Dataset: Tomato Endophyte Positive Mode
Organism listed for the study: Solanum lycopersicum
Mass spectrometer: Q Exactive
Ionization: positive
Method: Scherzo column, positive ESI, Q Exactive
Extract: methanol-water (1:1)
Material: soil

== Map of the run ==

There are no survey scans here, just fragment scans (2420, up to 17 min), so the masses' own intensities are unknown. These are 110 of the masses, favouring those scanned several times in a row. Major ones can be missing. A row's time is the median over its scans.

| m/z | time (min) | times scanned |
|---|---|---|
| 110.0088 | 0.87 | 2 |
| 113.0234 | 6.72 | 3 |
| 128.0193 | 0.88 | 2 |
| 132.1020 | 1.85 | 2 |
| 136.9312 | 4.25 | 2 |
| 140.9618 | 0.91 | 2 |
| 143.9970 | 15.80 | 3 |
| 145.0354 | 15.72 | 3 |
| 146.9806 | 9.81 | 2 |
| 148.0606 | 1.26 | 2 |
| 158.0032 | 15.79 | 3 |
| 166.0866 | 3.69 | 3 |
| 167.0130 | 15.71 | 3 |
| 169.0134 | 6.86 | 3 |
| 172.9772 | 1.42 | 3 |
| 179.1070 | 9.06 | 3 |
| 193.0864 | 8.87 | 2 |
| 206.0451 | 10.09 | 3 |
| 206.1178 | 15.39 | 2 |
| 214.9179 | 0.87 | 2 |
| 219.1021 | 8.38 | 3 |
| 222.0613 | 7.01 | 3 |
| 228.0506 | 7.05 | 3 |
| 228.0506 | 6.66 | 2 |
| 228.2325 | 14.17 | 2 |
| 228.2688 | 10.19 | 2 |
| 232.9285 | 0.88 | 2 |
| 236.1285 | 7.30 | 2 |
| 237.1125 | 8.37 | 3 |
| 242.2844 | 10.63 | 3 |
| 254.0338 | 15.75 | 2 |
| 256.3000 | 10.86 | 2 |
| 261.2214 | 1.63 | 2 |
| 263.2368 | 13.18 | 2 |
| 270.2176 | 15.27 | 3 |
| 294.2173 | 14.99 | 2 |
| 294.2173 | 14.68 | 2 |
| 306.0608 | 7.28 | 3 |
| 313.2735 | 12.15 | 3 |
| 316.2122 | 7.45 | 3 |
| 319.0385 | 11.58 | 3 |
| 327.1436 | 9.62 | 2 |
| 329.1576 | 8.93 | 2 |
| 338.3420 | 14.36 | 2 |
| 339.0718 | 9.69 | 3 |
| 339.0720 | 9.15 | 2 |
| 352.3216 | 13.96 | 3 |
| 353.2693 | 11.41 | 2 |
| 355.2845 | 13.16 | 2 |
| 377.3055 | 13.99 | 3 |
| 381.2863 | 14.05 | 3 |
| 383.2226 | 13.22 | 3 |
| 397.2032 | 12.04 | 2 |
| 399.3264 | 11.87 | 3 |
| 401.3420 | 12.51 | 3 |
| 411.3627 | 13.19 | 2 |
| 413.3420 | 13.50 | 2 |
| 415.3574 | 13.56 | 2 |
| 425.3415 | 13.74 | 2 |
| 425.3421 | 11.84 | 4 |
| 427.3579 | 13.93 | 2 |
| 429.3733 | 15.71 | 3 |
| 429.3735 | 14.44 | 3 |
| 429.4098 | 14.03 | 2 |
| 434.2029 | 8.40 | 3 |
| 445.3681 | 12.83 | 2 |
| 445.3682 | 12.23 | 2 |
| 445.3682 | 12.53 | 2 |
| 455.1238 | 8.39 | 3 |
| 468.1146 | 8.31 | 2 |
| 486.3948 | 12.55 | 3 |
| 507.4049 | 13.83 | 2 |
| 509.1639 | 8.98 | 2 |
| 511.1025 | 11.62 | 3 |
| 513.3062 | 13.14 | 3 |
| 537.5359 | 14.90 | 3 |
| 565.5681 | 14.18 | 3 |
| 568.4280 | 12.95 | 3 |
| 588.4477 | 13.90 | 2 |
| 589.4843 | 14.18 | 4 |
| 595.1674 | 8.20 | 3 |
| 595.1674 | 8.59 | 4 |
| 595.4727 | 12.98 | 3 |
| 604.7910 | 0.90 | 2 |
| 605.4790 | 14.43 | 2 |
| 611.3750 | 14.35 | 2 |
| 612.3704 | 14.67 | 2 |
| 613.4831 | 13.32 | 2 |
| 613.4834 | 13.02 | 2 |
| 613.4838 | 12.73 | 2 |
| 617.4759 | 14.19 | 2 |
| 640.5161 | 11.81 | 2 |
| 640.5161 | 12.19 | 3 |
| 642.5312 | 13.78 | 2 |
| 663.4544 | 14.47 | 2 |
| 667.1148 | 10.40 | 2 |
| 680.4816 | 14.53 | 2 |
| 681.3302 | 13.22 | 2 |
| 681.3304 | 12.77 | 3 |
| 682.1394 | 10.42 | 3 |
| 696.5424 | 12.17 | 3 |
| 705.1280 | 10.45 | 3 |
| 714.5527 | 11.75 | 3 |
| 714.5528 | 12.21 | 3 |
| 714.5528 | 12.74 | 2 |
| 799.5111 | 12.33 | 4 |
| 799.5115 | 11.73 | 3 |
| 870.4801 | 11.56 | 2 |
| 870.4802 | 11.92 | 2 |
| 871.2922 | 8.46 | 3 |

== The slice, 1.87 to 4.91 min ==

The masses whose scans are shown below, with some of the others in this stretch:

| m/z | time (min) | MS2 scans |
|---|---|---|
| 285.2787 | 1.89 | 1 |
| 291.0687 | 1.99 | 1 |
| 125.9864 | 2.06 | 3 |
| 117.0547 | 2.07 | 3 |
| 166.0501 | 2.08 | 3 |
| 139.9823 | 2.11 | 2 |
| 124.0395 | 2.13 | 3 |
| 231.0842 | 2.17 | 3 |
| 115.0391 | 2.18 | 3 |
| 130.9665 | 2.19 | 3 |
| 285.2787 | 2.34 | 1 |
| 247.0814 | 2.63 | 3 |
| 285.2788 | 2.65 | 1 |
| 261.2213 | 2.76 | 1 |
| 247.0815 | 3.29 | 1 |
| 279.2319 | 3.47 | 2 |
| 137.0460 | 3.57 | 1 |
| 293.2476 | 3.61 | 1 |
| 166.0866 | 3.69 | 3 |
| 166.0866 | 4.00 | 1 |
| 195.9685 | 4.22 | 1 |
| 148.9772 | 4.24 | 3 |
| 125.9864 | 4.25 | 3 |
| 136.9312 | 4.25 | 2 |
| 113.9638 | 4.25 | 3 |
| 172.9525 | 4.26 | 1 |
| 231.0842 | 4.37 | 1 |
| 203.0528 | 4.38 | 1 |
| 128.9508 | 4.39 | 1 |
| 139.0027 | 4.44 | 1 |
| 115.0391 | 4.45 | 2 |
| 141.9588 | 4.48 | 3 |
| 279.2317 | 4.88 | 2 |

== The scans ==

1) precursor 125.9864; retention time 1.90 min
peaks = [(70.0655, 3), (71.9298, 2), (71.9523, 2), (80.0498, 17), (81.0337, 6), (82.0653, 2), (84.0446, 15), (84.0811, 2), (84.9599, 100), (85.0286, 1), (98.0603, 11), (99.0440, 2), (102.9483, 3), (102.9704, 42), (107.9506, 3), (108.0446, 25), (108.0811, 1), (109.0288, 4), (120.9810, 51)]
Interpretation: Probably not a sample metabolite as such: calcium adduct ion, CaC3H4NO2+.

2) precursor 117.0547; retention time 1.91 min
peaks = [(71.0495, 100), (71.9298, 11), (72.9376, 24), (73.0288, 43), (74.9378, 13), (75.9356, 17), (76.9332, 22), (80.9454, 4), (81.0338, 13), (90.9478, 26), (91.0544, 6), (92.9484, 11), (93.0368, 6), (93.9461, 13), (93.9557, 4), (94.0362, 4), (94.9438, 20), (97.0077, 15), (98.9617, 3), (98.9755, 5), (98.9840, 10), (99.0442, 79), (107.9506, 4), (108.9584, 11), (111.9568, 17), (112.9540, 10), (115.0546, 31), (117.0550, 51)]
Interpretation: Likely formula C5H8O3 ([M+H]+, ion C5H9O3+).

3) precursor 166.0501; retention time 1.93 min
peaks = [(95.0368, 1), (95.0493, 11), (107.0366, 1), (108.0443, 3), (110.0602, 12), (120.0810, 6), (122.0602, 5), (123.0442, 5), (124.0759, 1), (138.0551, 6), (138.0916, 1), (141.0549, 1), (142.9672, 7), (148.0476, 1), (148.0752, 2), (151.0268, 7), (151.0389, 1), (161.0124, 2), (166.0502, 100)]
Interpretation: Likely formula C8H7NO3 ([M+H]+, ion C8H8NO3+).
Peak assignments:
  95.0368: C5H5NO+•
  95.0493: C6H7O+ (C2HNO2 lost)
  108.0443: C6H6NO+ (C2H2O2 lost)
  110.0602: C6H8NO+ (C2O2 lost)
  122.0602: C7H8NO+ (CO2 lost)
  123.0442: C7H7O2+ (HNCO lost)
  138.0551: C7H8NO2+ (CO lost)
  151.0268: C7H5NO3+•
  166.0502: precursor
Structure candidates for C8H7NO3 [M+H]+, most likely first:
  Coixol, COc1ccc2nc(O)oc2c1, p=45%
  5-methoxy-3H-1,3-benzoxazol-2-one, COc1ccc2oc(=O)[nH]c2c1, p=11%
  none of these, p=44%

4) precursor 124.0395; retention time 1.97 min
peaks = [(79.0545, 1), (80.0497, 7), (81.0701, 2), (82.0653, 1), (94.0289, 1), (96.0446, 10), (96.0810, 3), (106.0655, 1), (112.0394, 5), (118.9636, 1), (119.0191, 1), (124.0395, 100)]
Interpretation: Likely formula C6H5NO2 ([M+H]+, ion C6H6NO2+).
Peak assignments:
  80.0497: C5H6N+ (CO2 lost)
  94.0289: C5H4NO+ (CH2O lost)
  96.0446: C5H6NO+ (CO lost)
  124.0395: precursor

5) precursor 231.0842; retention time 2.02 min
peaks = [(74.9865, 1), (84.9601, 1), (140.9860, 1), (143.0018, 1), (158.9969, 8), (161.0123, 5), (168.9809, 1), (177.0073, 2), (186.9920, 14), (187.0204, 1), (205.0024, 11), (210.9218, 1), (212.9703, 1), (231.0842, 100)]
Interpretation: Best ion formula, uncertain: C8H16NaO6+. A better scan would help confirm this.

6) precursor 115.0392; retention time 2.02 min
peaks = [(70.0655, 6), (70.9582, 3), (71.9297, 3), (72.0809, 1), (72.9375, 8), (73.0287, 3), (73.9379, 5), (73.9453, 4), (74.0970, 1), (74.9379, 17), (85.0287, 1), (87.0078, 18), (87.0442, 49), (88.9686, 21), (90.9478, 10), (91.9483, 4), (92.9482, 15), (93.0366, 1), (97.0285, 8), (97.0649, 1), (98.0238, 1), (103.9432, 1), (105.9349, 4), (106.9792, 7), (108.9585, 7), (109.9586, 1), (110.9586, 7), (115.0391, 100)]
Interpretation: Losses from the precursor: H2O to 97.0285, CO to 87.0442, C2H4 to 87.0078. By mass alone: 87.0442 C4H7O2+, 87.0078 C3H3O3+, 73.0287 C3H5O2+. No formula scored well. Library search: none.

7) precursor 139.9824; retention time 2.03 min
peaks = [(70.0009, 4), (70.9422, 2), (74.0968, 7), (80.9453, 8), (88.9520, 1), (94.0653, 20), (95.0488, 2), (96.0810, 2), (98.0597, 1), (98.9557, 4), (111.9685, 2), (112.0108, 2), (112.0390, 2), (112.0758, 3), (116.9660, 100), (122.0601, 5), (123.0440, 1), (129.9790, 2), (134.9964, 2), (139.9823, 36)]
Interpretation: Reads as inorganic or metal-containing ion. A better scan would help confirm this.

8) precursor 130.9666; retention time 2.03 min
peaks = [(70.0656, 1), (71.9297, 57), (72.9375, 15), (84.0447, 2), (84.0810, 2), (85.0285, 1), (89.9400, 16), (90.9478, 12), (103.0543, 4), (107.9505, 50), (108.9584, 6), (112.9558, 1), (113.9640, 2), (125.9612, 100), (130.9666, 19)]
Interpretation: Reads as inorganic or metal-containing ion.

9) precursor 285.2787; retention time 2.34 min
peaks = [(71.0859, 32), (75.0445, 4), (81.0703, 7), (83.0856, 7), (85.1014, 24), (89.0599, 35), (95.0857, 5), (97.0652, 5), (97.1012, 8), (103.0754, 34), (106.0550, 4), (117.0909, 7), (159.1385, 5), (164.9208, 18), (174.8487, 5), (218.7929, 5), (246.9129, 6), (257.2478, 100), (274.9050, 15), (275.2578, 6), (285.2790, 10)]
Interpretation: [M+H]+ of C18H36O2; probably ethyl hexadecanoate, CCCCCCCCCCCCCCCC(=O)OCC or a near isomer.
Peak assignments:
  71.0859: C5H11+
  75.0445: C3H7O2+
  81.0703: C6H9+
  83.0856: C6H11+
  85.1014: C6H13+
  95.0857: C7H11+
  97.0652: C6H9O+
  97.1012: C7H13+
  103.0754: C5H11O2+
  117.0909: C6H13O2+
  159.1385: C9H19O2+
  257.2478: C16H33O2+ (C2H4 lost)
  285.2790: precursor

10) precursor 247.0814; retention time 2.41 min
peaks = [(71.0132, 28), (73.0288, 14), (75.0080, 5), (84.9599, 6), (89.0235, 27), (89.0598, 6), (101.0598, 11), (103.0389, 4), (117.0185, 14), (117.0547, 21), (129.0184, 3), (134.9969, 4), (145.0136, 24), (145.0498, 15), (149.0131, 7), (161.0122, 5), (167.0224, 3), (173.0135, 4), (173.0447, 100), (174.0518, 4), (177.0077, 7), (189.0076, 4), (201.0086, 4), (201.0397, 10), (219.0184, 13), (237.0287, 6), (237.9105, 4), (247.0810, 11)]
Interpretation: Likely formula C10H14O7 ([M+H]+, ion C10H15O7+).
Peak assignments:
  71.0132: C3H3O2+
  73.0288: C3H5O2+
  75.0080: C2H3O3+
  89.0235: C3H5O3+
  89.0598: C4H9O2+
  101.0598: C5H9O2+
  103.0389: C4H7O3+
  117.0185: C4H5O4+
  117.0547: C5H9O3+
  145.0136: C5H5O5+
  145.0498: C6H9O4+
  173.0447: C7H9O5+ (C3H6O2 lost)
  201.0397: C8H9O6+ (C2H6O lost)
  247.0810: precursor
Structure candidates for C10H14O7 [M+H]+, most likely first:
  diethyl 5-oxo-1,4-dioxane-2,3-dicarboxylate, CCOC(=O)C1OCC(=O)OC1C(=O)OCC, p=14%
  none of these, p=86%

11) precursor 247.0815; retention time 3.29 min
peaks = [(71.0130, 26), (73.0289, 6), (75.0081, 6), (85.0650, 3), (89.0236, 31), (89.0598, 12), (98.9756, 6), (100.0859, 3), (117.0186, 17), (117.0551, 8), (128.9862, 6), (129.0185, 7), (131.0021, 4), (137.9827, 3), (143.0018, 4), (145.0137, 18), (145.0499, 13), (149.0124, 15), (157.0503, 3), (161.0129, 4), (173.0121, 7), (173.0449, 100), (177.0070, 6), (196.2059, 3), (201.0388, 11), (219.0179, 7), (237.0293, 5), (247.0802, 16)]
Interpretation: Likely formula C10H14O7 ([M+H]+, ion C10H15O7+).
Peak assignments:
  71.0130: C3H3O2+
  73.0289: C3H5O2+
  75.0081: C2H3O3+
  89.0236: C3H5O3+
  89.0598: C4H9O2+
  117.0186: C4H5O4+
  117.0551: C5H9O3+
  129.0185: C5H5O4+
  145.0137: C5H5O5+
  145.0499: C6H9O4+
  173.0449: C7H9O5+ (C3H6O2 lost)
  201.0388: C8H9O6+ (C2H6O lost)
  247.0802: precursor
Structure candidates for C10H14O7 [M+H]+, most likely first:
  diethyl 5-oxo-1,4-dioxane-2,3-dicarboxylate, CCOC(=O)C1OCC(=O)OC1C(=O)OCC, p=14%
  none of these, p=86%

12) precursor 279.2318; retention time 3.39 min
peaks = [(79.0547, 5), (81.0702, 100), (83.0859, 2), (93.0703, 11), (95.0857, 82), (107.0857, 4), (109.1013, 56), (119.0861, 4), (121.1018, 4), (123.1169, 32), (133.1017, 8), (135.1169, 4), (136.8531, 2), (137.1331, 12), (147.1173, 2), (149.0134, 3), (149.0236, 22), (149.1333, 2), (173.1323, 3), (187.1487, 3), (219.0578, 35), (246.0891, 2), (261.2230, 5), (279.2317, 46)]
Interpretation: Composition C18H31O2+; not identified further. Class: Fatty Acyls.
Peak assignments:
  79.0547: C6H7+
  81.0702: C6H9+
  93.0703: C7H9+
  95.0857: C7H11+
  107.0857: C8H11+
  109.1013: C8H13+
  119.0861: C9H11+
  121.1018: C9H13+
  123.1169: C9H15+
  133.1017: C10H13+
  135.1169: C10H15+
  137.1331: C10H17+
  261.2230: C18H29O+ (H2O lost)
  279.2317: precursor

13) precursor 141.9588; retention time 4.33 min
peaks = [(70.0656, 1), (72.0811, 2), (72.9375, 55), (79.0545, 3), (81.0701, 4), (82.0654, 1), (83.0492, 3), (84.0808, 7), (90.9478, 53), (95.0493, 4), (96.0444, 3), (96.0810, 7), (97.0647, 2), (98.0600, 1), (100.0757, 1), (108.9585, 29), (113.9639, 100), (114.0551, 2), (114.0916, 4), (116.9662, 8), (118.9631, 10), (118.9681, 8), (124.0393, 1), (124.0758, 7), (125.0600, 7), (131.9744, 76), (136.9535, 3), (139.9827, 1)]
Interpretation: Reads as inorganic or metal-containing ion.

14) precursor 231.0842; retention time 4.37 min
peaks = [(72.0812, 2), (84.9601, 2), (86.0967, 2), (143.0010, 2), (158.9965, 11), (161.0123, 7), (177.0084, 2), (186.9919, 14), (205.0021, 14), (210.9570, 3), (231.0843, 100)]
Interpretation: By mass alone: 72.0812 C4H10N+. No formula scored well. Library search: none.

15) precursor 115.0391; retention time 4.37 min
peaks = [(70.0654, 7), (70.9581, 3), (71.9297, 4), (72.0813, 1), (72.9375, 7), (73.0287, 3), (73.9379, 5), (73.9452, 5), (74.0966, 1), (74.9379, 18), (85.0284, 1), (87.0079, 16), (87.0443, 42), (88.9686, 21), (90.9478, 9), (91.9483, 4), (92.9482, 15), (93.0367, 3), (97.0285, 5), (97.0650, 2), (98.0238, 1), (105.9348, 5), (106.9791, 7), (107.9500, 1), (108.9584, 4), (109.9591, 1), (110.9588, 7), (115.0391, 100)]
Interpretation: Losses from the precursor: H2O to 97.0285, CO to 87.0443, C2H4 to 87.0079. By mass alone: 87.0443 C4H7O2+, 87.0079 C3H3O3+, 73.0287 C3H5O2+. No formula scored well. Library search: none.

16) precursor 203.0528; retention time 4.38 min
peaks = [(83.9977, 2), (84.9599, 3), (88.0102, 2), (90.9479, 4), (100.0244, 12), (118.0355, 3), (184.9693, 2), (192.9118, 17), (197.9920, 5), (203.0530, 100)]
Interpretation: Best ion formula, uncertain: C6H12NaO6+. A better scan would help confirm this.

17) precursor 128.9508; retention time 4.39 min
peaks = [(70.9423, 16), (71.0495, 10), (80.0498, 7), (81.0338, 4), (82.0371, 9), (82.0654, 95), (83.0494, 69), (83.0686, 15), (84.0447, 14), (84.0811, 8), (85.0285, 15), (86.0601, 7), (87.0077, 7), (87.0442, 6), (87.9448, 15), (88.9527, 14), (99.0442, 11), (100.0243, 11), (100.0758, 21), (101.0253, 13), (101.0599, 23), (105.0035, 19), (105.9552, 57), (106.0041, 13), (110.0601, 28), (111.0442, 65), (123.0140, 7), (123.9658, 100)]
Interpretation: No formula scored well. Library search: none.

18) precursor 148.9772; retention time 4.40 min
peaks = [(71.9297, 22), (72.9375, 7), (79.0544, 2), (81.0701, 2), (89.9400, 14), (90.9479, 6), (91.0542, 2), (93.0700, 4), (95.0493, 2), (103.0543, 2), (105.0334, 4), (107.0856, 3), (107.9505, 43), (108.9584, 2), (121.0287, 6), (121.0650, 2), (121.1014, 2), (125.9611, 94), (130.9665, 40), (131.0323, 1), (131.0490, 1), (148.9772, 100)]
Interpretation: Probably not a sample metabolite as such: iron adduct ion, FeC2H7NO3+.

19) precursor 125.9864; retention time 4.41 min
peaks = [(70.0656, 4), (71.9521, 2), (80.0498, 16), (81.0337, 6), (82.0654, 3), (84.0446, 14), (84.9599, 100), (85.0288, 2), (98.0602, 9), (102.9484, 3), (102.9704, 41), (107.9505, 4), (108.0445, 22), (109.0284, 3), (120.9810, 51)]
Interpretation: Probably not a sample metabolite as such: calcium adduct ion, CaC3H4NO2+.

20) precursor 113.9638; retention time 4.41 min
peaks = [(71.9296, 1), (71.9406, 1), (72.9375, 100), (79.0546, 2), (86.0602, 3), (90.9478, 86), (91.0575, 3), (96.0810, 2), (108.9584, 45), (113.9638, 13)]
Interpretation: Probably not a sample metabolite as such: iron adduct ion, FeC2H4NO+.

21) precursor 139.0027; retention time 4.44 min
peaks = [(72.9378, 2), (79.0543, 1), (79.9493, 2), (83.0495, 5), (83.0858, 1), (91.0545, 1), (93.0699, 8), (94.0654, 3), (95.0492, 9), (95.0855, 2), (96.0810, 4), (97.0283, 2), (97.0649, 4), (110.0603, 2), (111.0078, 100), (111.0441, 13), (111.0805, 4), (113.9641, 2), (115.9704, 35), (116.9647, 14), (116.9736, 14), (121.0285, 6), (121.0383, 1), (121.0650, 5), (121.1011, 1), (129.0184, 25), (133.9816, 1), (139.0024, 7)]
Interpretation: Composition C6H3O4+; not identified further.

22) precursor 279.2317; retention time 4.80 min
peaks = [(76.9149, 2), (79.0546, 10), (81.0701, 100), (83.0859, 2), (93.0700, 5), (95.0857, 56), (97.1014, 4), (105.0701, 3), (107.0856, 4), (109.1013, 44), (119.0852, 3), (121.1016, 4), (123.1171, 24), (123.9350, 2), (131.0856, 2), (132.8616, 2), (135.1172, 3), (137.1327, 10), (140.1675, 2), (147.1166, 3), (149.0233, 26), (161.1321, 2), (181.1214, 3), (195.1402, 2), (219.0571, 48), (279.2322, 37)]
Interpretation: Composition C18H31O2+; not identified further. Class: Fatty Acyls.
Peak assignments:
  79.0546: C6H7+
  81.0701: C6H9+
  93.0700: C7H9+
  95.0857: C7H11+
  109.1013: C8H13+
  121.1016: C9H13+
  123.1171: C9H15+
  137.1327: C10H17+
  279.2322: precursor

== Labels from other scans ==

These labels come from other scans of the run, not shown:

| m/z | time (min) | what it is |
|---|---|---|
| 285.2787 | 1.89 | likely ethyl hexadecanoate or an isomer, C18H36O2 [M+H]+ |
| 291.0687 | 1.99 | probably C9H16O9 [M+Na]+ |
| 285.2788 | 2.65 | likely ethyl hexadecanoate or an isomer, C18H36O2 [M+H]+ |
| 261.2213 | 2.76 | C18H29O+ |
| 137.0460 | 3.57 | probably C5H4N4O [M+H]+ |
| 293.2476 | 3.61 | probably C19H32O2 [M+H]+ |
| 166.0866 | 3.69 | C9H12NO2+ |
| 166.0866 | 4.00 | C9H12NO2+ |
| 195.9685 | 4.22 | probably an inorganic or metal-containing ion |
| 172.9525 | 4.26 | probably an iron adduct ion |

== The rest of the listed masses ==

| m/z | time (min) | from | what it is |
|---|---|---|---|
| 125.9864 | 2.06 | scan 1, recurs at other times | probably a calcium adduct ion (perhaps background, or a peak's tail) |
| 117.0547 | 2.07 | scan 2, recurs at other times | probably C5H8O3 [M+H]+ (perhaps background, or a peak's tail) |
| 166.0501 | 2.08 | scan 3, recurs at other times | probably C8H7NO3 [M+H]+ (perhaps background, or a peak's tail) |
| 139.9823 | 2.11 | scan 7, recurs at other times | probably an inorganic or metal-containing ion (perhaps background, or a peak's tail) |
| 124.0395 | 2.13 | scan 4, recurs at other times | probably C6H5NO2 [M+H]+ (perhaps background, or a peak's tail) |
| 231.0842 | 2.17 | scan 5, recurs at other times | tentatively C8H16NaO6+ (perhaps background, or a peak's tail) |
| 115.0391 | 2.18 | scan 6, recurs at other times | not assigned (perhaps background, or a peak's tail) |
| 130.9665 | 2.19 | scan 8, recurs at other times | probably an inorganic or metal-containing ion (perhaps background, or a peak's tail) |
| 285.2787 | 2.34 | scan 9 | likely ethyl hexadecanoate or an isomer, C18H36O2 [M+H]+ |
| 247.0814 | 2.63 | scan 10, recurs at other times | probably C10H14O7 [M+H]+ (perhaps background, or a peak's tail) |
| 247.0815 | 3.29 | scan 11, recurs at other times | probably C10H14O7 [M+H]+ (perhaps background, or a peak's tail) |
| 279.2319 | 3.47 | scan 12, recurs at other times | C18H31O2+ (perhaps background, or a peak's tail) |
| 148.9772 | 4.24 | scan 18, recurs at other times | probably an iron adduct ion (perhaps background, or a peak's tail) |
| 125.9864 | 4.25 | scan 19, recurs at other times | probably a calcium adduct ion (perhaps background, or a peak's tail) |
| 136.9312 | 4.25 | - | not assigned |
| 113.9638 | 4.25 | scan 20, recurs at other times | probably an iron adduct ion (perhaps background, or a peak's tail) |
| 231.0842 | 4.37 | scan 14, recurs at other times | not assigned (perhaps background, or a peak's tail) |
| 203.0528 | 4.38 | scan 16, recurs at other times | tentatively C6H12NaO6+ (perhaps background, or a peak's tail) |
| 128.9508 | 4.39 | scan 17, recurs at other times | not assigned (perhaps background, or a peak's tail) |
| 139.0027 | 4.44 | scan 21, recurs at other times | probably C6H3O4+ (perhaps background, or a peak's tail) |
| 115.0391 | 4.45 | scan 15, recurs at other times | not assigned (perhaps background, or a peak's tail) |
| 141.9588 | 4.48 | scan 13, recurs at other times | probably an inorganic or metal-containing ion (perhaps background, or a peak's tail) |
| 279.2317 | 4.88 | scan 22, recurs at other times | C18H31O2+ (perhaps background, or a peak's tail) |